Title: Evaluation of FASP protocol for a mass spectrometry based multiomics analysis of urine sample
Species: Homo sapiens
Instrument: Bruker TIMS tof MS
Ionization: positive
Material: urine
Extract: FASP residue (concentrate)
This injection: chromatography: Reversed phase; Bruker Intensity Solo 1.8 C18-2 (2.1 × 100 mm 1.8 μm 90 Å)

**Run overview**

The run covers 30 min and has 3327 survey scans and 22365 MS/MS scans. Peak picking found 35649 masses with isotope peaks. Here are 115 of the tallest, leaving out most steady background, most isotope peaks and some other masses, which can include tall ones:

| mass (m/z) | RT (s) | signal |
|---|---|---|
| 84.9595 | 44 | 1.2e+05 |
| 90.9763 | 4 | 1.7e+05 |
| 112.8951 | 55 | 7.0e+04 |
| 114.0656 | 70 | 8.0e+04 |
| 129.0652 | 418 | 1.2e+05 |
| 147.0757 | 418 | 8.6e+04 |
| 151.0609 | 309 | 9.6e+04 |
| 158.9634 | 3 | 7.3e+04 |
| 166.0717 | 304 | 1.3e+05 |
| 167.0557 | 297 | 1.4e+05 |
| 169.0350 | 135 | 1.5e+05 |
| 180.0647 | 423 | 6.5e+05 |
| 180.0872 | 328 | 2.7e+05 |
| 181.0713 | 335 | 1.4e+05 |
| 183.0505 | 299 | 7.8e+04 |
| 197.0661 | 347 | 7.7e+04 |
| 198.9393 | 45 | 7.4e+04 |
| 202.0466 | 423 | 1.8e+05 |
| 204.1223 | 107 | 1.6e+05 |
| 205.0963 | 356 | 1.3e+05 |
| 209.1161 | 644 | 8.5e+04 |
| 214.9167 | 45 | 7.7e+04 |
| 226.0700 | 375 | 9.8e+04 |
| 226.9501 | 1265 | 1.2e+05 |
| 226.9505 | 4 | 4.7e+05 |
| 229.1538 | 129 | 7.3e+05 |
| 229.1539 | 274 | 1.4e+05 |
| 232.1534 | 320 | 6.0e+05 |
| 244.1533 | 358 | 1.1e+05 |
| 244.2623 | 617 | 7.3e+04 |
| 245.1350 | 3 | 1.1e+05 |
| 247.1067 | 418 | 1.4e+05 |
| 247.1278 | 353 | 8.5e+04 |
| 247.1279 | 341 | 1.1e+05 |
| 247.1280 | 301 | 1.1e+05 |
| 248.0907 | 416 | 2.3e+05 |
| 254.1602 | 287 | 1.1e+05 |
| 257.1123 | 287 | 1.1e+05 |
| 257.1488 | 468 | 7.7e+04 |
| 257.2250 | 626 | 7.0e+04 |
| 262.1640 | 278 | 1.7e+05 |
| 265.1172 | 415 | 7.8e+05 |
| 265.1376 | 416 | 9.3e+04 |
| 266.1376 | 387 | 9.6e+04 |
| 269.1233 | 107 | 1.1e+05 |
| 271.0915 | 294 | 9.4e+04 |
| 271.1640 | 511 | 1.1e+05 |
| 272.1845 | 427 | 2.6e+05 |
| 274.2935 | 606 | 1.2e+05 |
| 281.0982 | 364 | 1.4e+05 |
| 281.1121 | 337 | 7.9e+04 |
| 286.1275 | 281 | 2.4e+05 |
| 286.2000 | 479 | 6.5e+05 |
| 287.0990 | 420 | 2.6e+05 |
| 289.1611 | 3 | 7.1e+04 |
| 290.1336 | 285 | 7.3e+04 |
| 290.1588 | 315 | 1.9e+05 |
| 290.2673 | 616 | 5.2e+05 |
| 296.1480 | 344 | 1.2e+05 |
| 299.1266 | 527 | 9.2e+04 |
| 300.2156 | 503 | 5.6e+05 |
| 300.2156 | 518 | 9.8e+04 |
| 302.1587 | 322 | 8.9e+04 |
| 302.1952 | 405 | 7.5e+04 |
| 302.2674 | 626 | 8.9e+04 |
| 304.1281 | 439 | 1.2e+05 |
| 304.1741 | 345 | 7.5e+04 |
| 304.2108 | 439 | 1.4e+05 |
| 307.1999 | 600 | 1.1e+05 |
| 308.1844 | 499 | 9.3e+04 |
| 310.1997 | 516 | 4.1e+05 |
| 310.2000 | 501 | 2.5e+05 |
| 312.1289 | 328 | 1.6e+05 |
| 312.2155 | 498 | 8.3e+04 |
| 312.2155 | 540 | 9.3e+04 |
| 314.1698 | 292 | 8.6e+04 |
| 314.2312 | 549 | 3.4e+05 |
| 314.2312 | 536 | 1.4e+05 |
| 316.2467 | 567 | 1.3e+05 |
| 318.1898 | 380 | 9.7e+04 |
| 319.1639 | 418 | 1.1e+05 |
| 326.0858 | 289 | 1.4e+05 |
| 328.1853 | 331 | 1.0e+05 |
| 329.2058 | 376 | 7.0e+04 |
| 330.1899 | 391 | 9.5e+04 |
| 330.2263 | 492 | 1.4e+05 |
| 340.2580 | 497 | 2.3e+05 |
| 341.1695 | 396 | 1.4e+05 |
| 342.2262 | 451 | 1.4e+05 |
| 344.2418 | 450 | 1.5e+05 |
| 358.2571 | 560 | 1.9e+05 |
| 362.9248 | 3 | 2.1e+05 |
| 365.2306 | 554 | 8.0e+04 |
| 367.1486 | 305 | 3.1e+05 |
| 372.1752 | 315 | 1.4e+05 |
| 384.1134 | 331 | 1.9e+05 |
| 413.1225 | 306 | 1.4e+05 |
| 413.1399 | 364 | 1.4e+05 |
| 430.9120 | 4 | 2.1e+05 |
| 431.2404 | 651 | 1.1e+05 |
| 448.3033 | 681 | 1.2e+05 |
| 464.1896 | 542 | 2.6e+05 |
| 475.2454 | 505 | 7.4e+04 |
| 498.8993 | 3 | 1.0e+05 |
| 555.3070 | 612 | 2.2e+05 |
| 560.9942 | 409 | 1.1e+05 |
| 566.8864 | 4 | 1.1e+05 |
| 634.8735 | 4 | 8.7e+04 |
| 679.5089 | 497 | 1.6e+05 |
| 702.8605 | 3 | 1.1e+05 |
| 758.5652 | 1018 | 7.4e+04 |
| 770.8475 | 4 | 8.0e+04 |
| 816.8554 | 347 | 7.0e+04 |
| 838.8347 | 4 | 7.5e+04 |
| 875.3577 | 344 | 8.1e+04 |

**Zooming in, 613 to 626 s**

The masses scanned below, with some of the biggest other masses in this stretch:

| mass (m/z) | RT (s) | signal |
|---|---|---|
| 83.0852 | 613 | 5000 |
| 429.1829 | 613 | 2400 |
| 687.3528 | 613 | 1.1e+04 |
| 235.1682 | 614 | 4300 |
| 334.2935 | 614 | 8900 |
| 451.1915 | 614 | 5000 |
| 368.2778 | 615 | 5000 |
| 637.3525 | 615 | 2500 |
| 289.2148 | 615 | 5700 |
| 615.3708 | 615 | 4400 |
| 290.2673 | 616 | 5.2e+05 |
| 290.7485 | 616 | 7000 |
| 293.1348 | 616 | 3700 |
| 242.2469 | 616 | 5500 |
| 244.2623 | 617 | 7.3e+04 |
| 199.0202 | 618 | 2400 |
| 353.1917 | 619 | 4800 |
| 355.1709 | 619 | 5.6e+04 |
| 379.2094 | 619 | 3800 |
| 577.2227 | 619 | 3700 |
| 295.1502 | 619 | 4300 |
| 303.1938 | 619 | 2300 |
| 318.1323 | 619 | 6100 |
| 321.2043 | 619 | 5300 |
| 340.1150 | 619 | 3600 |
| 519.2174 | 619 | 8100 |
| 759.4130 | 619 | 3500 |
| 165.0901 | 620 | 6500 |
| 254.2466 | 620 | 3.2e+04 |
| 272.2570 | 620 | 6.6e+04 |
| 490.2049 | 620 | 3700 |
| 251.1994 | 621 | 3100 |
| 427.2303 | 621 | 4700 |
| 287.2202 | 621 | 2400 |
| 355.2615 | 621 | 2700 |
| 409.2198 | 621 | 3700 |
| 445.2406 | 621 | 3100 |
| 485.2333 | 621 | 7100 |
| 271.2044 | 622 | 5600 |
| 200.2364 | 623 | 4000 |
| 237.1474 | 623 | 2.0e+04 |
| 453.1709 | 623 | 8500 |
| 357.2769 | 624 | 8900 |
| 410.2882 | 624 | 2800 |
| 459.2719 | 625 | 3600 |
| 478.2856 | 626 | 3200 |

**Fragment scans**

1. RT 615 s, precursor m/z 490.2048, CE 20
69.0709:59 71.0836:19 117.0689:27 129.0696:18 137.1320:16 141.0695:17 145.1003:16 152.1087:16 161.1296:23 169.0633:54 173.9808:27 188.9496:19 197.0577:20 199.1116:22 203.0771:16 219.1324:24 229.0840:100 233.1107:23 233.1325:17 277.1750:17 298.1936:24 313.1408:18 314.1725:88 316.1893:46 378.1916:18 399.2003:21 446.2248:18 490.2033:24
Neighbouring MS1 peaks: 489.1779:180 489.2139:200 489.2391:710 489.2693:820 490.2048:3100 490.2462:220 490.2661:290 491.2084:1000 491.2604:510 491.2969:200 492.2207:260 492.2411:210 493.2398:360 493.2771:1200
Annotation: Best ion formula, uncertain: C25H32NO9+.

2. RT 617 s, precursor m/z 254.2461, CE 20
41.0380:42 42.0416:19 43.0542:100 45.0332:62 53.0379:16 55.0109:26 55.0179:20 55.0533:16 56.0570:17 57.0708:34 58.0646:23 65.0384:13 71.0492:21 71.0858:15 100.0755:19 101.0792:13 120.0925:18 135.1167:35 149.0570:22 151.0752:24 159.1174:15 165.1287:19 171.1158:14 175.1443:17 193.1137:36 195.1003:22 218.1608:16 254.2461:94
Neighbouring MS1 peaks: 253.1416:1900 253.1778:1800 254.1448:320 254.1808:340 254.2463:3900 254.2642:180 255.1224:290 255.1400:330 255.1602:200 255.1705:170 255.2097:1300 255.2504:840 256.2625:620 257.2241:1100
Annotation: Best ion formula, uncertain: C16H32NO+.
Peak formulas, by exact mass: 41.0380 C3H5+; 43.0542 C3H7+; 45.0332 C2H5O+; 53.0379 C4H5+; 55.0179 C3H3O+; 55.0533 C4H7+; 58.0646 C3H8N+; 65.0384 C5H5+; 71.0492 C4H7O+; 71.0858 C5H11+; 100.0755 C5H10NO+; 120.0925 C9H12+•; 135.1167 C10H15+; 254.2461 C16H32NO+ precursor

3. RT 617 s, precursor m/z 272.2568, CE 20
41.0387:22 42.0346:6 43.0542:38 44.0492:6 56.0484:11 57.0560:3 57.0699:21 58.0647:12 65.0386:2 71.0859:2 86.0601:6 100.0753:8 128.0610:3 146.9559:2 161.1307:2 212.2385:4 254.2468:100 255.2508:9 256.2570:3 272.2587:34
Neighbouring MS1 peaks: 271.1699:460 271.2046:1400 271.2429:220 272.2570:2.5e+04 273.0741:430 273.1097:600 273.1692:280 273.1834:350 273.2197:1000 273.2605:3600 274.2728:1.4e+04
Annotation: Best ion formula, uncertain: C16H34NO2+.
Peak formulas, by exact mass: 41.0387 C3H5+; 42.0346 C2H4N+; 43.0542 C3H7+; 44.0492 C2H6N+; 56.0484 C3H6N+; 57.0699 C4H9+; 58.0647 C3H8N+; 86.0601 C4H8NO+; 100.0753 C5H10NO+; 254.2468 C16H32NO+ loss of H2O; 272.2587 C16H34NO2+ precursor

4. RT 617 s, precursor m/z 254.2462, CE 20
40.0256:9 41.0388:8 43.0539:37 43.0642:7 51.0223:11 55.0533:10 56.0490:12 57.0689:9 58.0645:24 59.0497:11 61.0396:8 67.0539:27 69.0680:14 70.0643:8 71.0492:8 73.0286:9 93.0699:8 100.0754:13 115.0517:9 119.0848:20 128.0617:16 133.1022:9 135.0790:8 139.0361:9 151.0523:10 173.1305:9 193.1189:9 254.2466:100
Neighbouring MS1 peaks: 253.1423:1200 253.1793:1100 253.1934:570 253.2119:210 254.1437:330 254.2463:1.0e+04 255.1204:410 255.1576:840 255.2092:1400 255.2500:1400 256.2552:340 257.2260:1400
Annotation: Comes out with scan 3, which has this ion among its fragments, so it may be a piece broken off in the ion source. Without that clue: Best ion formula, uncertain: C16H32NO+.
Peak formulas, by exact mass: 41.0388 C3H5+; 43.0539 C3H7+; 51.0223 C4H3+; 55.0533 C4H7+; 56.0490 C3H6N+; 57.0689 C4H9+; 58.0645 C3H8N+; 59.0497 C3H7O+; 67.0539 C5H7+; 70.0643 C4H8N+; 71.0492 C4H7O+; 93.0699 C7H9+; 100.0754 C5H10NO+; 119.0848 C9H11+; 254.2466 C16H32NO+ precursor

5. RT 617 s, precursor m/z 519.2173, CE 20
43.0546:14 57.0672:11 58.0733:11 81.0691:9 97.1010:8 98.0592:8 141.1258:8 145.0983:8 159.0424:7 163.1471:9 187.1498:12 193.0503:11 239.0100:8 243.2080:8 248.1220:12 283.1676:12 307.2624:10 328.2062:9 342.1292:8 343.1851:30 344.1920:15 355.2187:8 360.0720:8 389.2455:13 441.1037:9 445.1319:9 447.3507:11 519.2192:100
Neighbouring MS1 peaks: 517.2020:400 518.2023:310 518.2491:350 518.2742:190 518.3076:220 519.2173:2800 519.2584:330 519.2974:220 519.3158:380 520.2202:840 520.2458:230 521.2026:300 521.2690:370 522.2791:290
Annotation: Best ion formula, uncertain: C25H36NaO10+. A better scan would help confirm this.

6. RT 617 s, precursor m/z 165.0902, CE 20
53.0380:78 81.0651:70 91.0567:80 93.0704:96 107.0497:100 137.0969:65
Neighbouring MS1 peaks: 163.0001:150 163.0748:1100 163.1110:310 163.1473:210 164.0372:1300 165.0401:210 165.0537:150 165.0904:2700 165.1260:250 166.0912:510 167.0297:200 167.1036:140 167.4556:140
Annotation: Composition C10H13O2+; not identified further. May be an in-source fragment.

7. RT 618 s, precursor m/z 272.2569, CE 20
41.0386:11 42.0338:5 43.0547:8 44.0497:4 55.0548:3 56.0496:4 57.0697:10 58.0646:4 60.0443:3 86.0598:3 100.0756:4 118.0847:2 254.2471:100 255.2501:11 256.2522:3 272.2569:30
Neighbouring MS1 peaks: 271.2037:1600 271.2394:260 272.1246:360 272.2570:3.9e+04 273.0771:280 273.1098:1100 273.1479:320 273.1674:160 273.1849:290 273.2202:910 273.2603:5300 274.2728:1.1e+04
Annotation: Composition C16H34NO2+; not identified further.
Peak formulas, by exact mass: 41.0386 C3H5+; 42.0338 C2H4N+; 43.0547 C3H7+; 56.0496 C3H6N+; 57.0697 C4H9+; 254.2471 C16H32NO+ loss of H2O; 272.2569 C16H34NO2+ precursor

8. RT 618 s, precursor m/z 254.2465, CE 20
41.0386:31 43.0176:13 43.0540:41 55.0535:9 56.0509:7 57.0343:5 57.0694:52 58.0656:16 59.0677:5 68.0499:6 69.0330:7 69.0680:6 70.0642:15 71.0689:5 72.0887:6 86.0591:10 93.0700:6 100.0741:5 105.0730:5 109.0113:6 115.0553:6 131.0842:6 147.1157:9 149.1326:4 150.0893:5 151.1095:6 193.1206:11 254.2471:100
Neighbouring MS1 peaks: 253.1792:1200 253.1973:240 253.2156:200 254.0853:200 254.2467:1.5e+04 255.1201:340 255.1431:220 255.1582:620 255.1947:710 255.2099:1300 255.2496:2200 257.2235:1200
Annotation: Elutes with scan 3, which has this ion among its fragments, so it may be a piece broken off in the ion source. Without that clue: Composition C16H32NO+; not identified further.
Peak formulas, by exact mass: 41.0386 C3H5+; 43.0176 C2H3O+; 43.0540 C3H7+; 55.0535 C4H7+; 57.0694 C4H9+; 58.0656 C3H8N+; 68.0499 C4H6N+; 69.0330 C4H5O+; 70.0642 C4H8N+; 86.0591 C4H8NO+; 93.0700 C7H9+; 254.2471 C16H32NO+ precursor

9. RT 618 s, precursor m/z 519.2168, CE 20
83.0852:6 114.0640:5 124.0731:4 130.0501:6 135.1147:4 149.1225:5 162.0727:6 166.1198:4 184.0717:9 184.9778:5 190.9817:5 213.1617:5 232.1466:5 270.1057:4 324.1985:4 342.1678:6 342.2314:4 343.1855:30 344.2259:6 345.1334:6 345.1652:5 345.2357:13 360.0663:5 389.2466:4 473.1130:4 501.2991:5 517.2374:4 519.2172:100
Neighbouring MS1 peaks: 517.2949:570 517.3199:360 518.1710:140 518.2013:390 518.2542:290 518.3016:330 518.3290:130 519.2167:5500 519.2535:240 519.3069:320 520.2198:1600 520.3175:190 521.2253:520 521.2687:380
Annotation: Best ion formula, uncertain: C25H36NaO10+. A better scan would help confirm this.

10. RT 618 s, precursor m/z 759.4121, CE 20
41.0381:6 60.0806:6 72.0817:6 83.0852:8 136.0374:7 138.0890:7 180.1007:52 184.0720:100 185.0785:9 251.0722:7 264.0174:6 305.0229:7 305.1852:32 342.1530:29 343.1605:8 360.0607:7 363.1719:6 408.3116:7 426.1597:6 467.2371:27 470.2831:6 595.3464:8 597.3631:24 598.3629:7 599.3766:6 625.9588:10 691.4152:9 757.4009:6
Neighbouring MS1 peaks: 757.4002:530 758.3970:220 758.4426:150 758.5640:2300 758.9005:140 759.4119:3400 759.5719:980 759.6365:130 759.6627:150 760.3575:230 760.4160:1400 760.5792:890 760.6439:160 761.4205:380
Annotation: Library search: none. Formula: undetermined. Fragments with one fitting formula: 83.0852 C6H11+, 60.0806 C3H10N+, 41.0381 C3H5+.

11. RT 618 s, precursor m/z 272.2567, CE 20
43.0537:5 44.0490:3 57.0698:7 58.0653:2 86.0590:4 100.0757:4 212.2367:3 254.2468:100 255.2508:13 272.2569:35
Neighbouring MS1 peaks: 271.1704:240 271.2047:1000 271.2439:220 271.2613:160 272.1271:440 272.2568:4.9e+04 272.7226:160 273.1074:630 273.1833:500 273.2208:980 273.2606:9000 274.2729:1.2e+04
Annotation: Composition C16H34NO2+; not identified further.
Peak formulas, by exact mass: 43.0537 C3H7+; 57.0698 C4H9+; 86.0590 C4H8NO+; 100.0757 C5H10NO+; 254.2468 C16H32NO+ loss of H2O; 272.2569 C16H34NO2+ precursor

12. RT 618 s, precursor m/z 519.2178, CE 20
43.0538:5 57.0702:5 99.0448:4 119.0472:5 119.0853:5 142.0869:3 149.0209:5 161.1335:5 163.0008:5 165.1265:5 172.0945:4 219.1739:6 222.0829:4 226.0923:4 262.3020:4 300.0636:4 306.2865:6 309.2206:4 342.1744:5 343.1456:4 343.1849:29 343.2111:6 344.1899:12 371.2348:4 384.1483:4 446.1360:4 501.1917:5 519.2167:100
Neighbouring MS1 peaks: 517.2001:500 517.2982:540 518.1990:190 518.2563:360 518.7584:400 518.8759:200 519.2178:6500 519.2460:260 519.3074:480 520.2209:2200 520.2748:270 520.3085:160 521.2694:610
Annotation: Best ion formula, uncertain: C25H36NaO10+. A better scan would help confirm this.

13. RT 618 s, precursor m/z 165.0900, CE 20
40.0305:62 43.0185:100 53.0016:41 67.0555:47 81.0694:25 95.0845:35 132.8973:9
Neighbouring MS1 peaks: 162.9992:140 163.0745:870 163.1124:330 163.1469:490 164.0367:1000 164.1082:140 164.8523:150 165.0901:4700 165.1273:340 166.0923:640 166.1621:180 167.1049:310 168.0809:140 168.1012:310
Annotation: Best ion formula, uncertain: C10H13O2+. May be an in-source fragment.
Peak formulas, by exact mass: 43.0185 C2H3O+; 53.0016 C3HO+; 81.0694 C6H9+ loss of C4H4O2; 95.0845 C7H11+ loss of C3H2O2

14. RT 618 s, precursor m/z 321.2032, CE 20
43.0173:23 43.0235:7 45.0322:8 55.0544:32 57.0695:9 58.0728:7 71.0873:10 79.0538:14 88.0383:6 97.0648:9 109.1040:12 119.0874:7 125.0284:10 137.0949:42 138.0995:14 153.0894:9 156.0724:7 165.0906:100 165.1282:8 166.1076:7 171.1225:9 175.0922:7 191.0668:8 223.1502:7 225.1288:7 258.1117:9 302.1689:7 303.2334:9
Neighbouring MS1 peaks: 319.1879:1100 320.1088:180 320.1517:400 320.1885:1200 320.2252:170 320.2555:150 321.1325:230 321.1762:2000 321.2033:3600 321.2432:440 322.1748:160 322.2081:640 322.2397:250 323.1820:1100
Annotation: [M+H]+ of C19H28O4; a weak lead is 5'-Carboxy-alpha-chromanol, Cc1c(C)c2c(c(C)c1O)CCC(C)(CCCC(C)C(=O)O)O2 or something close to it. A better scan would help confirm this.
Peak formulas, by exact mass: 43.0173 C2H3O+; 55.0544 C4H7+; 57.0695 C4H9+; 79.0538 C6H7+; 97.0648 C6H9O+; 137.0949 C9H13O+; 165.0906 C10H13O2+
Ranked candidates for C19H28O4 [M+H]+: 0.35 5'-Carboxy-alpha-chromanol, Cc1c(C)c2c(c(C)c1O)CCC(C)(CCCC(C)C(=O)O)O2; 0.05 Cc1c(C)c2c(c(C)c1O)CCC(C)(CCC(=O)OC(C)C)O2; 0.60 other

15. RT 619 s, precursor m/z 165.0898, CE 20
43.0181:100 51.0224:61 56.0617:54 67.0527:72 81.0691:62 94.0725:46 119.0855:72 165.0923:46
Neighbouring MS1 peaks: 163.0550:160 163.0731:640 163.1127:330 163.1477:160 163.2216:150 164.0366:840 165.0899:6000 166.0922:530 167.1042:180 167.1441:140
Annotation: Best ion formula, uncertain: C10H13O2+. May be an in-source fragment.
Peak formulas, by exact mass: 43.0181 C2H3O+; 51.0224 C4H3+; 81.0691 C6H9+ loss of C4H4O2; 119.0855 C9H11+ loss of CH2O2; 165.0923 C10H13O2+ precursor

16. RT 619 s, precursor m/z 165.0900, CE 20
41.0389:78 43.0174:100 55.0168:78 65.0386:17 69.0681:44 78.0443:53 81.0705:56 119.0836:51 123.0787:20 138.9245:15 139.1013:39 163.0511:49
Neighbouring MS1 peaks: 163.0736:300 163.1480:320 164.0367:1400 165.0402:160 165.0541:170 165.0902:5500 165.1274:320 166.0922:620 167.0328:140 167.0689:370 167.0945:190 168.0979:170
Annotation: Best ion formula, uncertain: C10H13O2+. May be an in-source fragment.
Peak formulas, by exact mass: 41.0389 C3H5+; 43.0174 C2H3O+; 55.0168 C3H3O+; 65.0386 C5H5+; 81.0705 C6H9+ loss of C4H4O2

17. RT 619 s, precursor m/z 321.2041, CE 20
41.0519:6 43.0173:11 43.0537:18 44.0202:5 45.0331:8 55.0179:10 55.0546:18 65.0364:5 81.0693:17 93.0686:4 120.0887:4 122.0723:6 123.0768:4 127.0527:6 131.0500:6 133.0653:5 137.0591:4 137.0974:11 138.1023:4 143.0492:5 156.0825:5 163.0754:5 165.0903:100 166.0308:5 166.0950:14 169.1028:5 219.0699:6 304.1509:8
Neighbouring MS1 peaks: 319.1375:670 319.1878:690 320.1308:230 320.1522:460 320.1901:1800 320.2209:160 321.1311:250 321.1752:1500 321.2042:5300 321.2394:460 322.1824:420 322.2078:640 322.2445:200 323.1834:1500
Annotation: Tentatively 5'-Carboxy-alpha-chromanol, Cc1c(C)c2c(c(C)c1O)CCC(C)(CCCC(C)C(=O)O)O2 (C19H28O4, [M+H]+).
Peak formulas, by exact mass: 43.0173 C2H3O+; 43.0537 C3H7+; 45.0331 C2H5O+; 55.0179 C3H3O+; 55.0546 C4H7+; 81.0693 C6H9+; 93.0686 C7H9+; 133.0653 C9H9O+; 137.0591 C8H9O2+; 143.0492 C10H7O+; 163.0754 C10H11O2+; 165.0903 C10H13O2+
Ranked candidates for C19H28O4 [M+H]+: 0.54 5'-Carboxy-alpha-chromanol, Cc1c(C)c2c(c(C)c1O)CCC(C)(CCCC(C)C(=O)O)O2; 0.10 Cc1c(C)c2c(c(C)c1O)CCC(C)(CCC(=O)OC(C)C)O2; 0.36 other

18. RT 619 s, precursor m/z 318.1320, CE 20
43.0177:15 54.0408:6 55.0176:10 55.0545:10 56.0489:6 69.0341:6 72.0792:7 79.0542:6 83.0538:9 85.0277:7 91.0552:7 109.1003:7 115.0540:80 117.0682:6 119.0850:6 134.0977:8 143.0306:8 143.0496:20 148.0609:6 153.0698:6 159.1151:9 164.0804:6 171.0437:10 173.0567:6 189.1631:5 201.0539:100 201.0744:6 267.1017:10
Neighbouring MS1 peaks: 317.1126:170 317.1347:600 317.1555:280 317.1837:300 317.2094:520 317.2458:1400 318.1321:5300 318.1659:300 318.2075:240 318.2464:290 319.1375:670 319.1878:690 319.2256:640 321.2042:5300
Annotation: Composition C17H20NO5+; not identified further.
Peak formulas, by exact mass: 43.0177 C2H3O+; 55.0176 C3H3O+; 55.0545 C4H7+; 56.0489 C3H6N+; 69.0341 C4H5O+; 79.0542 C6H7+; 85.0277 C4H5O2+; 109.1003 C8H13+; 115.0540 C9H7+; 119.0850 C9H11+; 143.0496 C10H7O+; 153.0698 C12H9+; 171.0437 C11H7O2+; 201.0539 C12H9O3+; 201.0744 C9H13O5+

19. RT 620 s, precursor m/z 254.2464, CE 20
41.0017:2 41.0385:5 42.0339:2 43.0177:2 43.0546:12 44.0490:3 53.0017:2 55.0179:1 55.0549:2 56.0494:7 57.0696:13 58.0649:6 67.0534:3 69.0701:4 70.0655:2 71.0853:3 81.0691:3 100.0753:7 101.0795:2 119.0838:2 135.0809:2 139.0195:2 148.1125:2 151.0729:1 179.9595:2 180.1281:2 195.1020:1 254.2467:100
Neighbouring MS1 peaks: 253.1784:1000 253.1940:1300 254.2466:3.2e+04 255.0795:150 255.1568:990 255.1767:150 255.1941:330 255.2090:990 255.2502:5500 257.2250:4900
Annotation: Comes out with scan 3, whose fragments include this mass, so it may be a piece formed before the scan. Going by this scan only: Composition C16H32NO+; not identified further. A better scan would help confirm this.
Peak formulas, by exact mass: 41.0017 C2HO+; 41.0385 C3H5+; 42.0339 C2H4N+; 43.0177 C2H3O+; 43.0546 C3H7+; 44.0490 C2H6N+; 53.0017 C3HO+; 55.0179 C3H3O+; 55.0549 C4H7+; 56.0494 C3H6N+; 57.0696 C4H9+; 58.0649 C3H8N+; 67.0534 C5H7+; 69.0701 C5H9+; 70.0655 C4H8N+; 71.0853 C5H11+; 81.0691 C6H9+; 100.0753 C5H10NO+; 254.2467 C16H32NO+ precursor

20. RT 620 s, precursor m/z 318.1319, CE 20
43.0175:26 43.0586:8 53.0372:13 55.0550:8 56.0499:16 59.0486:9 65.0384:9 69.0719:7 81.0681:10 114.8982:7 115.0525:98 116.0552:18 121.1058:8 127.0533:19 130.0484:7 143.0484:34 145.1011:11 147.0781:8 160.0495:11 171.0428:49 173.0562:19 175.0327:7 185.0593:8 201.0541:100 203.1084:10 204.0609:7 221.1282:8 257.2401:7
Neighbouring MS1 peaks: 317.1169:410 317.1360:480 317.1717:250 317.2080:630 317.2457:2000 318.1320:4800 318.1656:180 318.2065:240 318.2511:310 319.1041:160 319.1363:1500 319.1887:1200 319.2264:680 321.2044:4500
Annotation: Composition C17H20NO5+; not identified further.
Peak formulas, by exact mass: 43.0175 C2H3O+; 56.0499 C3H6N+; 59.0486 C3H7O+; 65.0384 C5H5+; 127.0533 C10H7+; 130.0484 C5H8NO3+; 143.0484 C10H7O+; 145.1011 C11H13+; 171.0428 C11H7O2+; 185.0593 C12H9O2+; 201.0541 C12H9O3+
Ranked candidates for C17H19NO5 [M+H]+: 0.10 CC(C)C(NC(=O)C=CC=Cc1ccc2c(c1)OCO2)C(=O)O; 0.90 other

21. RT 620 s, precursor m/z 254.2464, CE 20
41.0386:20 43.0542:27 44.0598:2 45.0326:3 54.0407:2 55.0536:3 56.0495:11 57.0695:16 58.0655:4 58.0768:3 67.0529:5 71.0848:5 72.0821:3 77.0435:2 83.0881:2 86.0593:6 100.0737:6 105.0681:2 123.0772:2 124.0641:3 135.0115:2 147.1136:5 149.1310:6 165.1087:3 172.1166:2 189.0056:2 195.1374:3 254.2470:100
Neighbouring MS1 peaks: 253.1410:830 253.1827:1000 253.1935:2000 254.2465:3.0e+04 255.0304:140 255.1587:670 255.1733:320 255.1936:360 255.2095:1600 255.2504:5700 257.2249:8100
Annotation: Comes out with scan 3, whose fragments include this mass, so it may be a piece broken off in the ion source. From this scan alone: Best ion formula, uncertain: C16H32NO+.
Peak formulas, by exact mass: 41.0386 C3H5+; 43.0542 C3H7+; 45.0326 C2H5O+; 55.0536 C4H7+; 56.0495 C3H6N+; 57.0695 C4H9+; 58.0655 C3H8N+; 71.0848 C5H11+; 86.0593 C4H8NO+; 254.2470 C16H32NO+ precursor

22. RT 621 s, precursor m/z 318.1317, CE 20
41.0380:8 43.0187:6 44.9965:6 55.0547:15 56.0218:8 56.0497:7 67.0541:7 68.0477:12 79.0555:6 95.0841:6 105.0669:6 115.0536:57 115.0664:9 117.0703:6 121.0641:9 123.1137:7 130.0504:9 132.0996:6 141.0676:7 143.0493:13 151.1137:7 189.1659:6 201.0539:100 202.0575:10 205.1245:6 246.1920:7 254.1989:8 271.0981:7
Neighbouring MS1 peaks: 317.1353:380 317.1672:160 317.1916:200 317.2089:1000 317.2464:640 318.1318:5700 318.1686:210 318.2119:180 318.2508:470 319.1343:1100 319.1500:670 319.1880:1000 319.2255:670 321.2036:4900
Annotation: Composition C17H20NO5+; not identified further.
Peak formulas, by exact mass: 41.0380 C3H5+; 43.0187 C2H3O+; 44.9965 CHO2+; 55.0547 C4H7+; 56.0497 C3H6N+; 67.0541 C5H7+; 115.0536 C9H7+; 117.0703 C9H9+; 121.0641 C8H9O+; 130.0504 C5H8NO3+; 143.0493 C10H7O+; 201.0539 C12H9O3+

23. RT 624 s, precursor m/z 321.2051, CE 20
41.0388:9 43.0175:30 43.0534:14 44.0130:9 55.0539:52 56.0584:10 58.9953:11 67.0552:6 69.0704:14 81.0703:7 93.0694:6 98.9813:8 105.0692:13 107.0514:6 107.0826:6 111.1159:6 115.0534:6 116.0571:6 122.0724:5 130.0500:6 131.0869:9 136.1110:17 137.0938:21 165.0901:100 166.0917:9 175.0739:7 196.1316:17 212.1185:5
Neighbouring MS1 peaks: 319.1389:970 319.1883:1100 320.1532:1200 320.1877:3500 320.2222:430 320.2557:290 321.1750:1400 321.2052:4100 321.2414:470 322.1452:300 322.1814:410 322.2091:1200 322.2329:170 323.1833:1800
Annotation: Ion C19H29O4+, likely [M+H]+ of C19H28O4; structure open.
Peak formulas, by exact mass: 41.0388 C3H5+; 43.0175 C2H3O+; 43.0534 C3H7+; 55.0539 C4H7+; 69.0704 C5H9+; 81.0703 C6H9+; 93.0694 C7H9+; 105.0692 C8H9+; 111.1159 C8H15+; 115.0534 C9H7+; 165.0901 C10H13O2+; 175.0739 C11H11O2+
Ranked candidates for C19H28O4 [M+H]+: 0.40 5'-Carboxy-alpha-chromanol, Cc1c(C)c2c(c(C)c1O)CCC(C)(CCCC(C)C(=O)O)O2; 0.06 Cc1c(C)c2c(c(C)c1O)CCC(C)(CCC(=O)OC(C)C)O2; 0.03 CCC1=CC(CC)(CC(C=CC(C)=O)CC)OC1=CC(=O)OC; 0.51 other

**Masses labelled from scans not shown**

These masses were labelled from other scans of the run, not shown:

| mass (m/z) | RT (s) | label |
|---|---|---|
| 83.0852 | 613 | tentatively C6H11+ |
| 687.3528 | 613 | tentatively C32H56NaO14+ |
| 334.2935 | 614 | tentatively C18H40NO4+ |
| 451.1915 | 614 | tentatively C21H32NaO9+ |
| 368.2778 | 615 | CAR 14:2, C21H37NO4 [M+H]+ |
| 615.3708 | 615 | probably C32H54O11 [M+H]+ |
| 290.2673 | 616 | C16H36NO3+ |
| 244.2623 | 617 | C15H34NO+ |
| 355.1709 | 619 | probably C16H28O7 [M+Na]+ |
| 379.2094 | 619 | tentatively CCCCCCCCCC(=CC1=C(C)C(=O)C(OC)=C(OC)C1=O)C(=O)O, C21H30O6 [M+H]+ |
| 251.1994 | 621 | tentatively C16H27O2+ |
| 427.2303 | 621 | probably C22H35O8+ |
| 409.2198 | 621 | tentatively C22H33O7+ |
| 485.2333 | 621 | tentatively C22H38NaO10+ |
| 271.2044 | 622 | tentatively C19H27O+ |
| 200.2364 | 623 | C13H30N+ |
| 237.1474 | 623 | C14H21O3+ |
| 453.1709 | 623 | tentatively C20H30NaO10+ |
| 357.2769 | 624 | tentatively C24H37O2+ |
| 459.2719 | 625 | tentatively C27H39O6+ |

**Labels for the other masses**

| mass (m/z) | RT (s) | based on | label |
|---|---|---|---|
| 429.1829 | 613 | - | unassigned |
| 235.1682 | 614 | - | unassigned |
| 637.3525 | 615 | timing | probably [M+Na]+ of the molecule that gives 615.3708 (C32H54O11) |
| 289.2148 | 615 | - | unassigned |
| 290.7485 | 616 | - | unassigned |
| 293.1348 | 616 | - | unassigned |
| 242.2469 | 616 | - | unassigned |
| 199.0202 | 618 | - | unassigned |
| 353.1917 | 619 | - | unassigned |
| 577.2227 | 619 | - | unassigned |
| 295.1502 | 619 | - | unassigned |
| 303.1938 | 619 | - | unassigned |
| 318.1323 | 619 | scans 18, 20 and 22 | C17H20NO5+ |
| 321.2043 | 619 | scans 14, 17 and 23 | tentatively 5'-Carboxy-alpha-chromanol or an isomer, C19H28O4 [M+H]+ |
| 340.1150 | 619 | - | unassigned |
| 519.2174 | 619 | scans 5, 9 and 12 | tentatively C25H36NaO10+ |
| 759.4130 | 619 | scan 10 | unassigned |
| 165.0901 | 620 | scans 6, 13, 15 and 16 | probably C10H13O2+ |
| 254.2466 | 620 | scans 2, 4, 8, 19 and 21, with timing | C16H32NO+, probably an in-source fragment of the molecule that gives 272.2570 (tentatively C16H34NO2+) |
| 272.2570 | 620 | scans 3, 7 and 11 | tentatively C16H34NO2+ |
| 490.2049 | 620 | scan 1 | tentatively C25H32NO9+ |
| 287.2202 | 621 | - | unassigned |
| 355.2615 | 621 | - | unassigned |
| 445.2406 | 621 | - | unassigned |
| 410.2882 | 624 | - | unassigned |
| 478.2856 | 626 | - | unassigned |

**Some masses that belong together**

- At 615 s, 2 masses probably come from one molecule, C32H54O11: 615.3708 [M+H]+ and 637.3525 [M+Na]+.